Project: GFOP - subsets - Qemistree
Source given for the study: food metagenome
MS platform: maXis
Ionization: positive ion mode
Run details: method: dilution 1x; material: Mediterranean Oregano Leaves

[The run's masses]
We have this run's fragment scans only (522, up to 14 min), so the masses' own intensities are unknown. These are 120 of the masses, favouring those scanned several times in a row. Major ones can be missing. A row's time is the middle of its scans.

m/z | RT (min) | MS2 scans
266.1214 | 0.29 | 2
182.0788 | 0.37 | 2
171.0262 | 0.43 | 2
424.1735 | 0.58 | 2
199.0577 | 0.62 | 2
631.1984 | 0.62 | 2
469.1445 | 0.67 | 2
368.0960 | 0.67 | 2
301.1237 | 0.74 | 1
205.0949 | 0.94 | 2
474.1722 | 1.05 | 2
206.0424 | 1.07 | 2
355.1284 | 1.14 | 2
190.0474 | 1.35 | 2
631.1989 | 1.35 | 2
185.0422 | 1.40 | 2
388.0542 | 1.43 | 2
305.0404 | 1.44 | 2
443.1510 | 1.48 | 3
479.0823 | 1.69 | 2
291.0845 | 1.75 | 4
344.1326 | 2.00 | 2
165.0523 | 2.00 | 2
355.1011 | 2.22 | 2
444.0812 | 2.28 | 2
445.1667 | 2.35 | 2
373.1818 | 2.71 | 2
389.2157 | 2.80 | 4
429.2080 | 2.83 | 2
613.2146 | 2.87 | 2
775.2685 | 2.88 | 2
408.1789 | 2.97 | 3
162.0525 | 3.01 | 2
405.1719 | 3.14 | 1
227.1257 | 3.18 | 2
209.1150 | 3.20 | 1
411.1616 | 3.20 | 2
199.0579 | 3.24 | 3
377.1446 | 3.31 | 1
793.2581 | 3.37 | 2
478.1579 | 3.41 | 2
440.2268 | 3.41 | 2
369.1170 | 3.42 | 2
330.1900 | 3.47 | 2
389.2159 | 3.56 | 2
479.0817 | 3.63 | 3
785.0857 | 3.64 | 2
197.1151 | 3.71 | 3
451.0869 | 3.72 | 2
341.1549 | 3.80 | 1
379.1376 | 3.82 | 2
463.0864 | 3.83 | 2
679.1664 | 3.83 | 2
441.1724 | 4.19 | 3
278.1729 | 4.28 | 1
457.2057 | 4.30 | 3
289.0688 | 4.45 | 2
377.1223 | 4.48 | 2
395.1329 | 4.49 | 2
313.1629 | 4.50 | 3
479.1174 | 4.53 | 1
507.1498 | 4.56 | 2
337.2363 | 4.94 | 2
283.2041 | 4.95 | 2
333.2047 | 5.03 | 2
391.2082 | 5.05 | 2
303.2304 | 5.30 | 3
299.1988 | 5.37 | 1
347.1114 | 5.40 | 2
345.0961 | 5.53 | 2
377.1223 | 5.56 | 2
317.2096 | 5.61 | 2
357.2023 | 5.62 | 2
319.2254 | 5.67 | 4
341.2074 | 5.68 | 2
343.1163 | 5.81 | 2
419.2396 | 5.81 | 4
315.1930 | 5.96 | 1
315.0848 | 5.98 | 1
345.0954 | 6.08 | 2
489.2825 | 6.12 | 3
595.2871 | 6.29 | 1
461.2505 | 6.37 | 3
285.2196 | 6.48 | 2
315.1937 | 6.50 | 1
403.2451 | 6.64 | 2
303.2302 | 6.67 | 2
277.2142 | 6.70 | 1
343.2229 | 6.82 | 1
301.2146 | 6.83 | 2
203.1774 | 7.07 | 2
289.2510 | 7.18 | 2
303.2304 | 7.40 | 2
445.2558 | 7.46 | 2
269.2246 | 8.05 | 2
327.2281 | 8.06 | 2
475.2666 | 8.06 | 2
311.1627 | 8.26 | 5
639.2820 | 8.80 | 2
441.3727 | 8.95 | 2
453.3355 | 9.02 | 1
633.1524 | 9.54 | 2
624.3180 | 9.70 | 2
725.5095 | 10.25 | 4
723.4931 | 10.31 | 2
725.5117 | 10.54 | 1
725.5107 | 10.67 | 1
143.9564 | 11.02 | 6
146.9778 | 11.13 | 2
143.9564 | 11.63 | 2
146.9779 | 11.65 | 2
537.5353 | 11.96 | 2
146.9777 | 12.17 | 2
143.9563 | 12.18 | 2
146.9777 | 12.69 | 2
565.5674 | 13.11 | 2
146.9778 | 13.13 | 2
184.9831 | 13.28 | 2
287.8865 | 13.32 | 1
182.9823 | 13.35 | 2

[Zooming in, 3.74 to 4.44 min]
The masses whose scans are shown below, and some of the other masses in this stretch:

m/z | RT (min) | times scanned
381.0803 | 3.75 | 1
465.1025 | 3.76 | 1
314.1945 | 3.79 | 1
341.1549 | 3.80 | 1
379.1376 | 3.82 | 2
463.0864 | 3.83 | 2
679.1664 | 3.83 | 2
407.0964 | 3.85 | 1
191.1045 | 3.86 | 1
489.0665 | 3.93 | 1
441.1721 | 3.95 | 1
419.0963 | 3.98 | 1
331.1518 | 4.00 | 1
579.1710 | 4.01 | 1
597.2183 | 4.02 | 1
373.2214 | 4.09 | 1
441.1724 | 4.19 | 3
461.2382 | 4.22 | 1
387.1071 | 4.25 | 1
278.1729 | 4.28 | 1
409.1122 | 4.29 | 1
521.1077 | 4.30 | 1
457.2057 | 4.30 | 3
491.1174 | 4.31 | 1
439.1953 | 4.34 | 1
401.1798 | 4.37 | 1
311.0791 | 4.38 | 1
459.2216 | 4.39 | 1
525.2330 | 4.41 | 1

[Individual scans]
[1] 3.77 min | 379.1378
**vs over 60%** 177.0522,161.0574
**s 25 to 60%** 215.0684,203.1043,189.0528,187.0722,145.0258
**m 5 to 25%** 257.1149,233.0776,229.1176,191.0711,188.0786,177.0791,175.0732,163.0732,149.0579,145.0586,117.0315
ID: The ion is C19H23O8+.
Peaks:
- m/z 117.0315 C8H5O+
- m/z 145.0258 C9H5O2+
- m/z 149.0579 C9H9O2+
- m/z 161.0574 C10H9O2+
- m/z 163.0732 C10H11O2+
- m/z 175.0732 C11H11O2+
- m/z 177.0522 C10H9O3+
- m/z 187.0722 C12H11O2+ (C7H12O6 lost)
- m/z 189.0528 C11H9O3+ (C8H14O5 lost)
- m/z 203.1043 C13H15O2+ (C6H8O6 lost)
- m/z 215.0684 C13H11O3+ (C6H12O5 lost)
- m/z 229.1176 C15H17O2+ (C4H6O6 lost)
- m/z 233.0776 C13H13O4+ (C6H10O4 lost)
- m/z 257.1149 C16H17O3+ (C3H6O5 lost)

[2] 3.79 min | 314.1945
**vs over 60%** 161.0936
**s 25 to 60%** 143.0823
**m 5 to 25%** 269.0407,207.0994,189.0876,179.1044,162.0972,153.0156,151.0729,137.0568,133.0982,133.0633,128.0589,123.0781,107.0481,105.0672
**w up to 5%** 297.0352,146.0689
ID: Formula candidates: C16H28NO5+, score 0.69. Assuming C16H28NO5+: assigned product ions: 179.1044 C11H15O2+, 161.0936 C11H13O+, 153.0156 C7H5O4+, 151.0729 C9H11O2+, 143.0823 C11H11+, 137.0568 C8H9O2+, 133.0982 C10H13+, 133.0633 C9H9O+, 123.0781 C8H11O+, 107.0481 C7H7O+, 105.0672 C8H9+. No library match.

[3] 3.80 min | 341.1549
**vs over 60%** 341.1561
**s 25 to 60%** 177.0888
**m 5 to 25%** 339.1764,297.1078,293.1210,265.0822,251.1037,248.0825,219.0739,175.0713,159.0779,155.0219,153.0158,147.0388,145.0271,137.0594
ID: Formula: undetermined. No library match.

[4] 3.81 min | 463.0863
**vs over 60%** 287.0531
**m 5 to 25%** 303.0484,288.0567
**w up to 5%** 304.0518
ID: The ion is C21H19O12+. Likely class: Flavonoids.
Structure candidates, most likely first:
- O=C(O)C1OC(Oc2cc3c(O)cc(O)cc3[o+]c2-c2ccc(O)c(O)c2)C(O)C(O)C1O as [M]+, p=0.10
- O=C(O)C1OC(Oc2cc(O)c3cc(O)c(-c4ccc(O)c(O)c4)[o+]c3c2)C(O)C(O)C1O as [M]+, p=0.05
- Luteolin 7-glucuronide, O=C(O)C1OC(Oc2cc(O)c3c(=O)cc(-c4ccc(O)c(O)c4)oc3c2)C(O)C(O)C1O as [M+H]+, p=0.04
- something else, p=0.81
Peaks:
- m/z 287.0531 C15H11O6+ (C6H8O6 lost)
- m/z 303.0484 C15H11O7+ (C6H8O5 lost)

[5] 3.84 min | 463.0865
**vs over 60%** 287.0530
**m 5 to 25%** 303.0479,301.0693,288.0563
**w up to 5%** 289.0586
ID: The ion is C21H19O12+. Likely class: Flavonoids.
Structure candidates, most likely first:
- O=C(O)C1OC(Oc2cc3c(O)cc(O)cc3[o+]c2-c2ccc(O)c(O)c2)C(O)C(O)C1O as [M]+, p=0.10
- O=C(O)C1OC(Oc2cc(O)c3cc(O)c(-c4ccc(O)c(O)c4)[o+]c3c2)C(O)C(O)C1O as [M]+, p=0.05
- Luteolin 7-glucuronide, O=C(O)C1OC(Oc2cc(O)c3c(=O)cc(-c4ccc(O)c(O)c4)oc3c2)C(O)C(O)C1O as [M+H]+, p=0.04
- something else, p=0.81
Peaks:
- m/z 287.0530 C15H11O6+ (C6H8O6 lost)
- m/z 301.0693 C16H13O6+ (C5H6O6 lost)
- m/z 303.0479 C15H11O7+ (C6H8O5 lost)

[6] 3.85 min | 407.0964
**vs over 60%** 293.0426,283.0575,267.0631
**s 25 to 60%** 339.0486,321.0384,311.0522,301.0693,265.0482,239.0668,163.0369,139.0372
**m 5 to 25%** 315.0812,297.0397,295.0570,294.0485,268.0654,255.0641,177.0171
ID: Tentative composition C19H19O10+.
Peaks:
- m/z 139.0372 C7H7O3+
- m/z 163.0369 C9H7O3+
- m/z 177.0171 C9H5O4+
- m/z 239.0668 C15H11O3+ (C4H8O7 lost)
- m/z 255.0641 C15H11O4+ (C4H8O6 lost)
- m/z 265.0482 C16H9O4+
- m/z 267.0631 C16H11O4+ (C3H8O6 lost)
- m/z 283.0575 C16H11O5+ (C3H8O5 lost)
- m/z 293.0426 C17H9O5+
- m/z 295.0570 C17H11O5+
- m/z 301.0693 C16H13O6+ (C3H6O4 lost)
- m/z 311.0522 C17H11O6+
- m/z 315.0812 C17H15O6+ (C2H4O4 lost)
- m/z 339.0486 C18H11O7+

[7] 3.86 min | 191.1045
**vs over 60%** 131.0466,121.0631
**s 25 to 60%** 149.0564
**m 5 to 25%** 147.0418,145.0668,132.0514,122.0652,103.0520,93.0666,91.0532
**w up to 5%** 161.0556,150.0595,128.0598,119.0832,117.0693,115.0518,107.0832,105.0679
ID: The ion is C12H15O2+.
Peaks:
- m/z 91.0532 C7H7+ (C5H8O2 lost)
- m/z 103.0520 C8H7+ (C4H8O2 lost)
- m/z 105.0679 C8H9+ (C4H6O2 lost)
- m/z 117.0693 C9H9+ (C3H6O2 lost)
- m/z 121.0631 C8H9O+ (C4H6O lost)
- m/z 131.0466 C9H7O+ (C3H8O lost)
- m/z 147.0418 C9H7O2+ (C3H8 lost)
- m/z 149.0564 C9H9O2+ (C3H6 lost)

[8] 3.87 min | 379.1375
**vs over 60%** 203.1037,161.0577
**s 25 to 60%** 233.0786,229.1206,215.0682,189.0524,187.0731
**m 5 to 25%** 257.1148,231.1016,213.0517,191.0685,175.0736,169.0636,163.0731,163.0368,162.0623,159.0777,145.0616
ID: C19H23O8+; most likely C19H22O8 as [M+H]+. No structure assigned.
Peaks:
- m/z 145.0616 C10H9O+
- m/z 159.0777 C11H11O+
- m/z 161.0577 C10H9O2+
- m/z 163.0368 C9H7O3+
- m/z 163.0731 C10H11O2+
- m/z 169.0636 C12H9O+
- m/z 175.0736 C11H11O2+
- m/z 187.0731 C12H11O2+ (C7H12O6 lost)
- m/z 189.0524 C11H9O3+ (C8H14O5 lost)
- m/z 191.0685 C11H11O3+ (C8H12O5 lost)
- m/z 203.1037 C13H15O2+ (C6H8O6 lost)
- m/z 213.0517 C13H9O3+ (C6H14O5 lost)
- m/z 215.0682 C13H11O3+ (C6H12O5 lost)
- m/z 229.1206 C15H17O2+ (C4H6O6 lost)
- m/z 233.0786 C13H13O4+ (C6H10O4 lost)
- m/z 257.1148 C16H17O3+ (C3H6O5 lost)

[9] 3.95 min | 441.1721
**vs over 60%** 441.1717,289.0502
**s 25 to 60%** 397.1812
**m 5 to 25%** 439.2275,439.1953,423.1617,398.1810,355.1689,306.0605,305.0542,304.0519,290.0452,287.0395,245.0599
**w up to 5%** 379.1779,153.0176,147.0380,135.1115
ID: C19H30NaO10+; most likely C19H30O10 as [M+Na]+. No structure assigned.
Structure candidates for C19H30O10 [M+Na]+, most likely first:
- CC(C)C1=CC(OC2OC(COC(=O)CC(=O)O)C(O)C(O)C2O)C(C)(O)CC1, p=0.17
- C=CC(C)(O)CCC=C(C)COC1OC(COC(=O)CC(=O)O)C(O)C(O)C1O (in silico), p=0.05
- something else, p=0.78
Peaks:
- m/z 153.0176 C7H5O4+
- m/z 245.0599 C8H14NaO7+ (C11H16O3 lost)
- m/z 287.0395 C11H11O9+
- m/z 355.1689 C16H28NaO7+ (C3H2O3 lost)
- m/z 397.1812 C18H30NaO8+ (CO2 lost)
- m/z 423.1617 C19H28NaO9+ (H2O lost)
- m/z 441.1717 C19H30NaO10+ precursor

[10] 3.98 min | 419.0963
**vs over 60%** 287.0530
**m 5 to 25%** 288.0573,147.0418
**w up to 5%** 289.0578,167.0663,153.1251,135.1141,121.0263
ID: The ion is C20H19O10+. Likely class: Flavonoids.
Peaks:
- m/z 121.0263 C7H5O2+
- m/z 147.0418 C9H7O2+
- m/z 287.0530 C15H11O6+ (C5H8O4 lost)

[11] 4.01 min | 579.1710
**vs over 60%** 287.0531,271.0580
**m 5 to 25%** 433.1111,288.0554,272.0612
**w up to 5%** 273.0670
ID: Likely Kaempferitrin, CC1OC(Oc2cc(O)c3c(=O)c(OC4OC(C)C(O)C(O)C4O)c(-c4ccc(O)cc4)oc3c2)C(O)C(O)C1O or a close isomer (C27H30O14, [M+H]+). Likely class: Flavonoids.
Structure candidates for C27H30O14 [M+H]+, most likely first:
- Kaempferitrin, CC1OC(Oc2cc(O)c3c(=O)c(OC4OC(C)C(O)C(O)C4O)c(-c4ccc(O)cc4)oc3c2)C(O)C(O)C1O, p=0.06
- Isorhoifolin, CC1OC(OCC2OC(Oc3cc(O)c4c(=O)cc(-c5ccc(O)cc5)oc4c3)C(O)C(O)C2O)C(O)C(O)C1O, p=0.04
- Rhoifolin, CC1OC(OC2C(Oc3cc(O)c4c(=O)cc(-c5ccc(O)cc5)oc4c3)OC(CO)C(O)C2O)C(O)C(O)C1O, p=0.04
- something else, p=0.86
Peaks:
- m/z 271.0580 C15H11O5+
- m/z 287.0531 C15H11O6+
- m/z 433.1111 C21H21O10+ (C6H10O4 lost)

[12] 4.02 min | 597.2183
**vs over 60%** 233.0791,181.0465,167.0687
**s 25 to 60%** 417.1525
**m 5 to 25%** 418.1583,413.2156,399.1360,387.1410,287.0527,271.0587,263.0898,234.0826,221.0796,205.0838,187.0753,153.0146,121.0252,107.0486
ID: [M+H]+ of C28H36O14; a weak lead is COc1cc(C(=O)C2COC(c3cc(OC)c(OC4OC(CO)C(O)C(O)C4O)c(OC)c3)C2CO)cc(OC)c1O or something close to it. Likely class: Lignan glycosides.
Peaks:
- m/z 107.0486 C7H7O+
- m/z 167.0687 C9H11O3+
- m/z 181.0465 C9H9O4+
- m/z 205.0838 C12H13O3+
- m/z 221.0796 C12H13O4+
- m/z 233.0791 C13H13O4+
- m/z 263.0898 C14H15O5+
- m/z 271.0587 C15H11O5+
- m/z 287.0527 C15H11O6+
- m/z 387.1410 C21H23O7+
- m/z 399.1360 C22H23O7+ (C6H14O7 lost)
- m/z 413.2156 C21H33O8+ (C7H4O6 lost)
- m/z 417.1525 C22H25O8+ (C6H12O6 lost)

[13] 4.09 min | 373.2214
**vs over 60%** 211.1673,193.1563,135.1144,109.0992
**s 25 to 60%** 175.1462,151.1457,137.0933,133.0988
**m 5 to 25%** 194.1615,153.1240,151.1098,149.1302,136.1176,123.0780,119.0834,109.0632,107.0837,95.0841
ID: C19H33O7+; most likely C19H32O7 as [M+H]+. No structure assigned. Likely class: Fatty Acyls.
Structure candidates for C19H32O7 [M+H]+, most likely first:
- CC1=CC(=O)CC(C)(C)C1CCC(C)OC1OC(CO)C(O)C(O)C1O, p=0.12
- something else, p=0.88
Peaks:
- m/z 95.0841 C7H11+
- m/z 107.0837 C8H11+
- m/z 109.0632 C7H9O+
- m/z 109.0992 C8H13+
- m/z 119.0834 C9H11+
- m/z 123.0780 C8H11O+
- m/z 133.0988 C10H13+
- m/z 135.1144 C10H15+
- m/z 137.0933 C9H13O+
- m/z 149.1302 C11H17+
- m/z 151.1098 C10H15O+
- m/z 151.1457 C11H19+
- m/z 153.1240 C10H17O+
- m/z 175.1462 C13H19+ (C6H14O7 lost)
- m/z 193.1563 C13H21O+ (C6H12O6 lost)
- m/z 211.1673 C13H23O2+ (C6H10O5 lost)

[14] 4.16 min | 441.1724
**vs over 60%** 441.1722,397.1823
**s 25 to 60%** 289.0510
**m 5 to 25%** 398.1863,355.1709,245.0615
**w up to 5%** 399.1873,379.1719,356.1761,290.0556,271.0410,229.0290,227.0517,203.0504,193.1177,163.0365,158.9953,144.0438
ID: C19H30NaO10+; most likely C19H30O10 as [M+Na]+. No structure assigned.
Peaks:
- m/z 193.1177 C10H18NaO2+
- m/z 397.1823 C18H30NaO8+ (CO2 lost)
- m/z 441.1722 C19H30NaO10+ precursor

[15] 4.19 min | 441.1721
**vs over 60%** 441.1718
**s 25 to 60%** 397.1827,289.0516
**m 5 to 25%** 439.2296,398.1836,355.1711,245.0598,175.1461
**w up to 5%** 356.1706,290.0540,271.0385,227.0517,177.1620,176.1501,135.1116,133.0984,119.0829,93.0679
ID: C19H30NaO10+; most likely C19H30O10 as [M+Na]+. No structure assigned.
Peaks:
- m/z 175.1461 C13H19+
- m/z 177.1620 C13H21+
- m/z 245.0598 C8H14NaO7+ (C11H16O3 lost)
- m/z 271.0385 C9H12NaO8+ (C10H18O2 lost)
- m/z 397.1827 C18H30NaO8+ (CO2 lost)
- m/z 441.1718 C19H30NaO10+ precursor

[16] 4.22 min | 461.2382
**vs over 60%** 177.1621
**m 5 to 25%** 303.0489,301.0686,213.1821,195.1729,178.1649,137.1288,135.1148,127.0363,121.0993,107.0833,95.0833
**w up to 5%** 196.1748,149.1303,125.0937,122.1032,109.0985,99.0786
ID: C22H37O10+; most likely C22H36O10 as [M+H]+. No structure assigned.
Peaks:
- m/z 95.0833 C7H11+
- m/z 99.0786 C6H11O+
- m/z 107.0833 C8H11+
- m/z 121.0993 C9H13+
- m/z 125.0937 C8H13O+
- m/z 127.0363 C6H7O3+
- m/z 135.1148 C10H15+
- m/z 149.1303 C11H17+
- m/z 177.1621 C13H21+
- m/z 195.1729 C13H23O+
- m/z 213.1821 C13H25O2+

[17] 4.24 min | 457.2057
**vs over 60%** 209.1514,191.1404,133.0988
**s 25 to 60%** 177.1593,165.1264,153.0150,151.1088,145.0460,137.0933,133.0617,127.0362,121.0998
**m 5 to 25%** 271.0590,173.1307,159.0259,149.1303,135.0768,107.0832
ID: C22H33O10+; most likely C22H32O10 as [M+H]+. No structure assigned. A better scan would help confirm this.
Structure candidates for C22H32O10 [M+H]+, most likely first:
- CC1=CC(=O)CC(C)(C)C1C=CC(C)OC1OC(COC(=O)CC(=O)O)C(O)C(O)C1O (in silico), p=0.14
- something else, p=0.86
Peaks:
- m/z 107.0832 C8H11+
- m/z 121.0998 C9H13+
- m/z 127.0362 C6H7O3+
- m/z 133.0617 C9H9O+
- m/z 133.0988 C10H13+
- m/z 137.0933 C9H13O+
- m/z 149.1303 C11H17+
- m/z 151.1088 C10H15O+
- m/z 153.0150 C7H5O4+
- m/z 159.0259 C6H7O5+
- m/z 165.1264 C11H17O+
- m/z 173.1307 C13H17+
- m/z 191.1404 C13H19O+
- m/z 209.1514 C13H21O2+

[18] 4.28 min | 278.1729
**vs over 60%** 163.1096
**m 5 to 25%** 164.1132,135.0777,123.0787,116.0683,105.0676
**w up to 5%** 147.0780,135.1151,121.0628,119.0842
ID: C16H24NO3+; most likely C16H23NO3 as [M+H]+. No structure assigned.
Peaks:
- m/z 105.0676 C8H9+ (C8H15NO3 lost)
- m/z 116.0683 C5H10NO2+ (C11H14O lost)
- m/z 119.0842 C9H11+ (C7H13NO3 lost)
- m/z 123.0787 C8H11O+ (C8H13NO2 lost)
- m/z 135.0777 C9H11O+ (C7H13NO2 lost)
- m/z 135.1151 C10H15+ (C6H9NO3 lost)
- m/z 163.1096 C11H15O+ (C5H9NO2 lost)

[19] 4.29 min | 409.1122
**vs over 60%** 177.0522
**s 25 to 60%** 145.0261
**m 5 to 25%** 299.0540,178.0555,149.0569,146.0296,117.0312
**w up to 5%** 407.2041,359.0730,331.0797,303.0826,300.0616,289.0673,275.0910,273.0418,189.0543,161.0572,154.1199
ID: Tentative composition C19H21O10+.
Structure candidates for C19H20O10 [M+H]+, most likely first:
- COC(=O)C1CC(OC(=O)C=Cc2ccc(O)c(OC)c2)(C(=O)O)CCC(=O)O1, p=0.15
- something else, p=0.85
Peaks:
- m/z 117.0312 C8H5O+
- m/z 145.0261 C9H5O2+
- m/z 149.0569 C9H9O2+
- m/z 161.0572 C10H9O2+
- m/z 177.0522 C10H9O3+
- m/z 189.0543 C11H9O3+
- m/z 299.0540 C16H11O6+

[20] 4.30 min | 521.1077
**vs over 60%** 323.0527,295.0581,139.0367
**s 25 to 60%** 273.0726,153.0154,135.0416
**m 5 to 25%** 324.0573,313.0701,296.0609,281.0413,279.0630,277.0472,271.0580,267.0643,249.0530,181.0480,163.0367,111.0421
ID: C27H21O11+; most likely C27H20O11 as [M+H]+. No structure assigned.
Structure candidates for C27H22O12 [M+H-H2O]+, most likely first:
- Lithospermic acid, O=C(C=Cc1ccc(O)c2c1C(C(=O)O)C(c1ccc(O)c(O)c1)O2)OC(Cc1ccc(O)c(O)c1)C(=O)O, p=0.09
- O=C(O)C=Cc1ccc(O)c2c1C(C(=O)OC(Cc1ccc(O)c(O)c1)C(=O)O)C(c1ccc(O)c(O)c1)O2, p=0.08
- something else, p=0.83
Peaks:
- m/z 111.0421 C6H7O2+
- m/z 135.0416 C8H7O2+
- m/z 139.0367 C7H7O3+
- m/z 153.0154 C7H5O4+
- m/z 163.0367 C9H7O3+
- m/z 181.0480 C9H9O4+
- m/z 249.0530 C16H9O3+
- m/z 267.0643 C16H11O4+
- m/z 271.0580 C15H11O5+
- m/z 273.0726 C15H13O5+
- m/z 277.0472 C17H9O4+
- m/z 279.0630 C17H11O4+
- m/z 281.0413 C16H9O5+
- m/z 295.0581 C17H11O5+
- m/z 323.0527 C18H11O6+ (C9H10O5 lost)

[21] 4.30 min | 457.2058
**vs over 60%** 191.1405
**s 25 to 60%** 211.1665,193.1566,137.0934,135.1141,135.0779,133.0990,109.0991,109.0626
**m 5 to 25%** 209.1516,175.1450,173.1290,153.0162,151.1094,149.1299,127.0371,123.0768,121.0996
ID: Tentative composition C22H33O10+.
Structure candidates for C22H32O10 [M+H]+, most likely first:
- CC1=CC(=O)CC(C)(C)C1C=CC(C)OC1OC(COC(=O)CC(=O)O)C(O)C(O)C1O (in silico), p=0.18
- something else, p=0.82
Peaks:
- m/z 109.0626 C7H9O+
- m/z 109.0991 C8H13+
- m/z 121.0996 C9H13+
- m/z 127.0371 C6H7O3+
- m/z 133.0990 C10H13+
- m/z 135.0779 C9H11O+
- m/z 135.1141 C10H15+
- m/z 137.0934 C9H13O+
- m/z 149.1299 C11H17+
- m/z 151.1094 C10H15O+
- m/z 153.0162 C7H5O4+
- m/z 173.1290 C13H17+
- m/z 175.1450 C13H19+
- m/z 191.1405 C13H19O+
- m/z 193.1566 C13H21O+
- m/z 209.1516 C13H21O2+
- m/z 211.1665 C13H23O2+

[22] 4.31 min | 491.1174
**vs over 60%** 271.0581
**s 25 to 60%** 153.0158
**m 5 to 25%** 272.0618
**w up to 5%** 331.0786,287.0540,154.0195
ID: C23H23O12+; most likely C23H22O12 as [M+H]+. No structure assigned. Likely class: Flavonoids.
Structure candidates for C23H22O12 [M+H]+, most likely first:
- O=C(COC1OC(CO)C(O)C(O)C1O)Oc1cc(O)c2c(=O)c(-c3ccc(O)cc3)coc2c1, p=0.07
- O=C(COC1OC(CO)C(O)C(O)C1O)Oc1cc(O)c2c(=O)cc(-c3ccc(O)cc3)oc2c1 (in silico), p=0.06
- something else, p=0.87
Peaks:
- m/z 153.0158 C7H5O4+
- m/z 271.0581 C15H11O5+

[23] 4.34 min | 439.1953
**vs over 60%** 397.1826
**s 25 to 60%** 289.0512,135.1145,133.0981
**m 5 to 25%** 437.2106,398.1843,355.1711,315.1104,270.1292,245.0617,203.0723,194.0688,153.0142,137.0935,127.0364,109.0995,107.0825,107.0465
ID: The ion is C22H31O9+. A better scan would help confirm this.
Peaks:
- m/z 107.0465 C7H7O+
- m/z 109.0995 C8H13+
- m/z 127.0364 C6H7O3+
- m/z 133.0981 C10H13+
- m/z 135.1145 C10H15+
- m/z 137.0935 C9H13O+
- m/z 245.0617 C10H13O7+ (C12H18O2 lost)
- m/z 289.0512 C11H13O9+ (C11H18 lost)
- m/z 355.1711 C18H27O7+ (C4H4O2 lost)
- m/z 397.1826 C20H29O8+ (C2H2O lost)

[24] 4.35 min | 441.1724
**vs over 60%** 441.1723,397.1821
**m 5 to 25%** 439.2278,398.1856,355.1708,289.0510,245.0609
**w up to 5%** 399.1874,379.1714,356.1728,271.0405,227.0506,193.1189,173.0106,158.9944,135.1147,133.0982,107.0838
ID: C19H30NaO10+; most likely C19H30O10 as [M+Na]+. No structure assigned.
Peaks:
- m/z 135.1147 C10H15+
- m/z 397.1821 C18H30NaO8+ (CO2 lost)
- m/z 441.1723 C19H30NaO10+ precursor

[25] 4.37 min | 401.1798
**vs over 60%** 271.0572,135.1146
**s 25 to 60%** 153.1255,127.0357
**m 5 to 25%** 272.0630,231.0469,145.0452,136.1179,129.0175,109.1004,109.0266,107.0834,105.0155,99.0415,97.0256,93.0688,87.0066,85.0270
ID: The ion is C19H29O9+. A better scan would help confirm this.
Peaks:
- m/z 85.0270 C4H5O2+
- m/z 87.0066 C3H3O3+
- m/z 93.0688 C7H9+
- m/z 97.0256 C5H5O2+
- m/z 99.0415 C5H7O2+
- m/z 105.0155 C3H5O4+
- m/z 107.0834 C8H11+
- m/z 109.0266 C6H5O2+
- m/z 109.1004 C8H13+
- m/z 129.0175 C5H5O4+
- m/z 135.1146 C10H15+
- m/z 153.1255 C10H17O+
- m/z 231.0469 C9H11O7+ (C10H18O2 lost)

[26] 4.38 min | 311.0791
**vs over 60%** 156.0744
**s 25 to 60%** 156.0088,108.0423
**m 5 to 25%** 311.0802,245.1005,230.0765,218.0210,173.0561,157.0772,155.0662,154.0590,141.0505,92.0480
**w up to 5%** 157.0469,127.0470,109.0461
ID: [M+H]+ of C12H14N4O4S, probably Sulfadimethoxine, COc1cc(NS(=O)(=O)c2ccc(N)cc2)nc(OC)n1. Likely class: Benzene and substituted derivatives.
Structure candidates for C12H14N4O4S [M+H]+, most likely first:
- Sulfadimethoxine, COc1cc(NS(=O)(=O)c2ccc(N)cc2)nc(OC)n1, p=0.79
- sulphamoprine, COc1cc(OC)nc(NS(=O)(=O)c2ccc(N)cc2)n1, p=0.09
- Sulfadoxine, COc1ncnc(NS(=O)(=O)c2ccc(N)cc2)c1OC, p=0.05
- something else, p=0.07
Peaks:
- m/z 92.0480 C6H6N+ (piece *c1ccc(N)cc1)
- m/z 108.0423 C6H6NO+
- m/z 154.0590 C6H8N3O2+ (piece *Nc1cc(OC)nc(OC)n1)
- m/z 156.0088 C6H6NO2S+ (piece *S(=O)(=O)c1ccc(N)cc1)
- m/z 156.0744 C6H10N3O2+ (piece *Nc1cc(OC)nc(OC)n1)
- m/z 157.0469 C7H9O4+ (C5H6N4S lost)
- m/z 218.0210 C6H8N3O4S+ (piece *S(=O)(=O)Nc1cc(OC)nc(OC)n1)
- m/z 245.1005 C12H13N4O2+ (H2O2S lost)
- m/z 311.0802 C12H15N4O4S+ precursor

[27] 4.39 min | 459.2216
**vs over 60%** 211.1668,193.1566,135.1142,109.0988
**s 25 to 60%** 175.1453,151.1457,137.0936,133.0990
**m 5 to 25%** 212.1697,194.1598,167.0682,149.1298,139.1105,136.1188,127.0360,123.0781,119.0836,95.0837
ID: [M+H]+ of C22H34O10; a weak lead is CC1=CC(=O)CC(C)(C)C1CCC(C)OC1OC(COC(=O)CC(=O)O)C(O)C(O)C1O or something close to it. Likely class: Fatty Acyls.
Peaks:
- m/z 95.0837 C7H11+
- m/z 109.0988 C8H13+
- m/z 119.0836 C9H11+
- m/z 123.0781 C8H11O+
- m/z 127.0360 C6H7O3+
- m/z 133.0990 C10H13+
- m/z 135.1142 C10H15+
- m/z 137.0936 C9H13O+
- m/z 139.1105 C9H15O+
- m/z 149.1298 C11H17+
- m/z 151.1457 C11H19+
- m/z 167.0682 C9H11O3+
- m/z 175.1453 C13H19+
- m/z 193.1566 C13H21O+
- m/z 211.1668 C13H23O2+

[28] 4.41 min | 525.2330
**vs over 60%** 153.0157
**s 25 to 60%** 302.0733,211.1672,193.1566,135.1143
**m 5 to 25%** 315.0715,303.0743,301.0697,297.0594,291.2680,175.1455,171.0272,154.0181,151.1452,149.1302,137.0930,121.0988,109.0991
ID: Level 3: C26H36O11 | [M+H]+ | CC1=C(CCC(C)OC2OC(COC(=O)c3cc(O)c(O)c(O)c3)C(O)C(O)C2O)C(C)(C)CC(=O)C1 or isomer.
Peaks:
- m/z 109.0991 C8H13+
- m/z 121.0988 C9H13+
- m/z 135.1143 C10H15+
- m/z 137.0930 C9H13O+
- m/z 149.1302 C11H17+
- m/z 151.1452 C11H19+
- m/z 153.0157 C7H5O4+
- m/z 171.0272 C7H7O5+
- m/z 175.1455 C13H19+
- m/z 193.1566 C13H21O+
- m/z 211.1672 C13H23O2+
- m/z 297.0594 C13H13O8+

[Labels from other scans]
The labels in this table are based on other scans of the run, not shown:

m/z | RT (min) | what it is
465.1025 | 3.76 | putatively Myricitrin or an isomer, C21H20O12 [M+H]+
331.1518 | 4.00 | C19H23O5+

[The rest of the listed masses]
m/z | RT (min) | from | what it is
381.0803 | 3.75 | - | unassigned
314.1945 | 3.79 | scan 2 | unassigned
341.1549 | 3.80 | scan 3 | unassigned
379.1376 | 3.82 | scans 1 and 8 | probably C19H22O8 [M+H]+
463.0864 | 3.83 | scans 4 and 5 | C21H19O12+
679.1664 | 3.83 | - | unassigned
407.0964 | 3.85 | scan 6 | tentatively C19H19O10+
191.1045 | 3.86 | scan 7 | C12H15O2+
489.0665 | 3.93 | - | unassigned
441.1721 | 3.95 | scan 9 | probably C19H30O10 [M+Na]+
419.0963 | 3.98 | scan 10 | C20H19O10+
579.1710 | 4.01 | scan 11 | likely Kaempferitrin or an isomer, C27H30O14 [M+H]+
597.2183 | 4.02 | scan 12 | tentatively COc1cc(C(=O)C2COC(c3cc(OC)c(OC4OC(CO)C(O)C(O)C4O)c(OC)c3)C2CO)cc(OC)c1O or an isomer, C28H36O14 [M+H]+
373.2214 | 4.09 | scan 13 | probably C19H32O7 [M+H]+
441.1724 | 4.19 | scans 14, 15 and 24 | probably C19H30O10 [M+Na]+
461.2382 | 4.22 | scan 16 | probably C22H36O10 [M+H]+
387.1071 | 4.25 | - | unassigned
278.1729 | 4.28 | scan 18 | probably C16H23NO3 [M+H]+
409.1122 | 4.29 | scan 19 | tentatively C19H21O10+
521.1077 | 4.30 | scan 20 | probably C27H20O11 [M+H]+
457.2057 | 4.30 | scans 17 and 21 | probably C22H32O10 [M+H]+
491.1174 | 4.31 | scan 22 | probably C23H22O12 [M+H]+
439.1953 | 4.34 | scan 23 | probably C22H31O9+
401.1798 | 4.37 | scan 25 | probably C19H29O9+
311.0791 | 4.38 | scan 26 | likely Sulfadimethoxine, C12H14N4O4S [M+H]+, often an added standard
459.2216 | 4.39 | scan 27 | tentatively CC1=CC(=O)CC(C)(C)C1CCC(C)OC1OC(COC(=O)CC(=O)O)C(O)C(O)C1O or an isomer, C22H34O10 [M+H]+
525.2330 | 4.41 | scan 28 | tentatively CC1=C(CCC(C)OC2OC(COC(=O)c3cc(O)c(O)c(O)c3)C(O)C(O)C2O)C(C)(C)CC(=O)C1 or an isomer, C26H36O11 [M+H]+